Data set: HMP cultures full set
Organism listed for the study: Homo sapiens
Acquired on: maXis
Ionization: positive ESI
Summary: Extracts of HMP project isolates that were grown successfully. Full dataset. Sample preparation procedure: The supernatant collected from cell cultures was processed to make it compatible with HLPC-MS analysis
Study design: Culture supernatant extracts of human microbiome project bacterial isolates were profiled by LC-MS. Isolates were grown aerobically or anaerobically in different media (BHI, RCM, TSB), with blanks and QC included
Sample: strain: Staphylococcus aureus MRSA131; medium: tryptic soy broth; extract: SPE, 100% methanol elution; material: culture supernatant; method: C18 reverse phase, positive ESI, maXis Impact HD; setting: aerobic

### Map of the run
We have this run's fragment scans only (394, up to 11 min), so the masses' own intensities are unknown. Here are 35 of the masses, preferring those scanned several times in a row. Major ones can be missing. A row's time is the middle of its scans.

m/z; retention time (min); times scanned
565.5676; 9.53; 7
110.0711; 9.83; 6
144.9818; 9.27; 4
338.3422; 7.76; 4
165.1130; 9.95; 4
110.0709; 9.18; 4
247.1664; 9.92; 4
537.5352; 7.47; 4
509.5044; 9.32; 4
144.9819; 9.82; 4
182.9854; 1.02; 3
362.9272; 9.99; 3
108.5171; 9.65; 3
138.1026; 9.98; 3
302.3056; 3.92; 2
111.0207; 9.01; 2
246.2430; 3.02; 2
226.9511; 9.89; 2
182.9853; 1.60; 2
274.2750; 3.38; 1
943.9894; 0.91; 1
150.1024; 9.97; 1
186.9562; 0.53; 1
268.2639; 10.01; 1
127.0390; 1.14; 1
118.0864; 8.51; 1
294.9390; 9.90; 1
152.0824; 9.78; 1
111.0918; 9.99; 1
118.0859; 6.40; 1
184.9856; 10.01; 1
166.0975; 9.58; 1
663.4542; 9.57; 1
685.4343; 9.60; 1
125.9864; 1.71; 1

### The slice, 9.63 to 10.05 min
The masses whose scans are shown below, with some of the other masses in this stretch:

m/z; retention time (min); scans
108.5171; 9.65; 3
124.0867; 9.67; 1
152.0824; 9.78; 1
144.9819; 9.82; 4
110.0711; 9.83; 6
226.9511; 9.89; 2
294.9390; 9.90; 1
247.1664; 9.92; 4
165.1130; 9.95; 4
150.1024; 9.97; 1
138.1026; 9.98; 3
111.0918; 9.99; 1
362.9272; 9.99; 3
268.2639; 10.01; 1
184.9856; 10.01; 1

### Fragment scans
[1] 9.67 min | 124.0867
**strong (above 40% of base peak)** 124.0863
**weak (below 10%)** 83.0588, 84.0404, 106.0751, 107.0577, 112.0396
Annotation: Ion formula C6H10N3+; adduct and structure open. This scan alone may not settle the call.

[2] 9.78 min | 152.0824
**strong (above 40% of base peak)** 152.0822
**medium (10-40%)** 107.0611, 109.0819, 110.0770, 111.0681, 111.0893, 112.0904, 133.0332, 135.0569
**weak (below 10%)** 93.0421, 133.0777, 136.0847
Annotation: Ion formula probably C7H10N3O+. This scan alone may not settle the call.

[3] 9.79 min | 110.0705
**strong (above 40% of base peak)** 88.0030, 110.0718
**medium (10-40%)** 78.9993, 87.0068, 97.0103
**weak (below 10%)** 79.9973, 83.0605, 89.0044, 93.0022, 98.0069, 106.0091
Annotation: Ion formula probably C5H8N3+.

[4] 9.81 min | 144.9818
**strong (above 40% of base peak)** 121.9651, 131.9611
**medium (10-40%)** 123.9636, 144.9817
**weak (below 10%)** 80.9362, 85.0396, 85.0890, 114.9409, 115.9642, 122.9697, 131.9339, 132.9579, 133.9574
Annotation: Likely inorganic or metal-containing ion.

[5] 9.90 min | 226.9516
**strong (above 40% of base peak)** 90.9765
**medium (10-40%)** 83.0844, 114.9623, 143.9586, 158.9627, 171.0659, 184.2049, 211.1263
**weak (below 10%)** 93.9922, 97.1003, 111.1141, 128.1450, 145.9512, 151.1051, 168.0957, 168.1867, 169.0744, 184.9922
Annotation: Ion formula probably C5H7O4S3+. This scan alone may not settle the call. Some main peaks are unassigned, so the spectrum may be mixed.

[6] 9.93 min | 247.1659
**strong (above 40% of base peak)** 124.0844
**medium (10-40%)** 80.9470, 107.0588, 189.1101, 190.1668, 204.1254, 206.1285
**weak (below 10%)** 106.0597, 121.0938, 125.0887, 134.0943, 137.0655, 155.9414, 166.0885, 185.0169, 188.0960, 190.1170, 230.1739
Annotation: Ion formula probably C11H23N2O4+.

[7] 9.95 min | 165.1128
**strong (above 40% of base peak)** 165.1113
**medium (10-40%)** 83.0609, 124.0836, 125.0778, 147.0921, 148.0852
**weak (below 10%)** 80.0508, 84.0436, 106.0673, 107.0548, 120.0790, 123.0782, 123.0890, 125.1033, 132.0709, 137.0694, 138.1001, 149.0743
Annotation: Possibly a dimer of the ion at 83.0609. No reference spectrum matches. No confident formula. Mass differences fit NH3 to 148.0852. Small ions: 83.0609 C4H7N2+.

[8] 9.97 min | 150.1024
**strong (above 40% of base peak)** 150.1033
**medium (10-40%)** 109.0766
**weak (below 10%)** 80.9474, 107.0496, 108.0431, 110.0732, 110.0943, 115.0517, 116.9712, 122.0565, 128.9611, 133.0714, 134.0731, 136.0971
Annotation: Ion formula probably C8H12N3+.

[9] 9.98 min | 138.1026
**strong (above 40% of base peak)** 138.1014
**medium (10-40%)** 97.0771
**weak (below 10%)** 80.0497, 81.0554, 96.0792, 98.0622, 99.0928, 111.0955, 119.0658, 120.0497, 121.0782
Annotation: Ion formula C7H12N3+; adduct and structure open. This scan alone may not settle the call.

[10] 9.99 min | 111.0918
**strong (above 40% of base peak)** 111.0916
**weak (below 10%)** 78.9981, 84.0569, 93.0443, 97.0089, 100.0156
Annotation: Ion formula probably C6H11N2+.

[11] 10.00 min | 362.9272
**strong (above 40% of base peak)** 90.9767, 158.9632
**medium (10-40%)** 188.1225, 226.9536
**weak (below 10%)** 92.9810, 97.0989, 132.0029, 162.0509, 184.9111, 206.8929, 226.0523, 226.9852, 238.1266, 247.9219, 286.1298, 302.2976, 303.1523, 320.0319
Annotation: Likely salt cluster ion.

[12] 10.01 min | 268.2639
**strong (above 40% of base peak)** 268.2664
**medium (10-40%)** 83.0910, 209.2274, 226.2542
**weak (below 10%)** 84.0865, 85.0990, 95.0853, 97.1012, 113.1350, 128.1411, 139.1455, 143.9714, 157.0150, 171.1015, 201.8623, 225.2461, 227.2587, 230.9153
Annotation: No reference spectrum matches. No confident formula. Mass differences fit C2H2O to 226.2542. Small ions: 97.1012 C7H13+, 95.0853 C7H11+.

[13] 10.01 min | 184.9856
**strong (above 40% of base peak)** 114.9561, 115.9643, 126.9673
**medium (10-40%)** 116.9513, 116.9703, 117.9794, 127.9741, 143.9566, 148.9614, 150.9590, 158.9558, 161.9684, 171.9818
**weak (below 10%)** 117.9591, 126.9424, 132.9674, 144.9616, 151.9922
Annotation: Likely inorganic or metal-containing ion.

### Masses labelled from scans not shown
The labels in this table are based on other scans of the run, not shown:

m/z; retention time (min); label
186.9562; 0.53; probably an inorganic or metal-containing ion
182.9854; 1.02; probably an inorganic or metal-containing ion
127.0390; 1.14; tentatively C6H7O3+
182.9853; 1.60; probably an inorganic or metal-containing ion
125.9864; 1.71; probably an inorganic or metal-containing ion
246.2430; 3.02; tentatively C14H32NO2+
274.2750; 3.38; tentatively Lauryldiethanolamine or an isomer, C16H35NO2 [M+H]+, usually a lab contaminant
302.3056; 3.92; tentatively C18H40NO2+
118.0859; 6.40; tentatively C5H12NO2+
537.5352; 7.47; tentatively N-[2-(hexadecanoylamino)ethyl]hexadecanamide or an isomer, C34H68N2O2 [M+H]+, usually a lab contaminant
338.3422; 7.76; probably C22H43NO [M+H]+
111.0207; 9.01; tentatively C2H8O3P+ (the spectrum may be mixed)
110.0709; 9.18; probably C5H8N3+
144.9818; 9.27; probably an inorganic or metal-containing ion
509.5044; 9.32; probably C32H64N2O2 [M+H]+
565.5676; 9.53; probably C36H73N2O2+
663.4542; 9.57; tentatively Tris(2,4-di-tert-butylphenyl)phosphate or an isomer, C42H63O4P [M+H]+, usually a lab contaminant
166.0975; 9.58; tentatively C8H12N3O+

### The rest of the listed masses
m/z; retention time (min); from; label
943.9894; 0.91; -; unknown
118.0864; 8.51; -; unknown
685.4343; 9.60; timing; probably [M+Na]+ of the molecule that gives 663.4542 (tentatively Tris(2,4-di-tert-butylphenyl)phosphate or an isomer), usually a lab contaminant
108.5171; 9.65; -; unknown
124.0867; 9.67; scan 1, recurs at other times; probably C6H10N3+ (perhaps background, or a peak's tail)
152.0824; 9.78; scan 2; tentatively C7H10N3O+
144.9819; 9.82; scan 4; probably an inorganic or metal-containing ion
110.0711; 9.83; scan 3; tentatively C5H8N3+
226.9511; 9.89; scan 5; tentatively C5H7O4S3+ (the spectrum may be mixed)
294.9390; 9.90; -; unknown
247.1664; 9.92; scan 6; tentatively C11H23N2O4+
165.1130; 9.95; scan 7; unknown
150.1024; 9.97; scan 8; tentatively C8H12N3+
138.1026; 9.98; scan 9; probably C7H12N3+
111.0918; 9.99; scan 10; tentatively C6H11N2+
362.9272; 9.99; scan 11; probably a salt cluster ion
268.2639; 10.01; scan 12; unknown
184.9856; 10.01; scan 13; probably an inorganic or metal-containing ion

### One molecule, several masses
- At 9.57 min, 2 masses probably come from one molecule, tentatively Tris(2,4-di-tert-butylphenyl)phosphate or an isomer (C42H63O4P), usually a lab contaminant: 663.4542 [M+H]+ and 685.4343 [M+Na]+.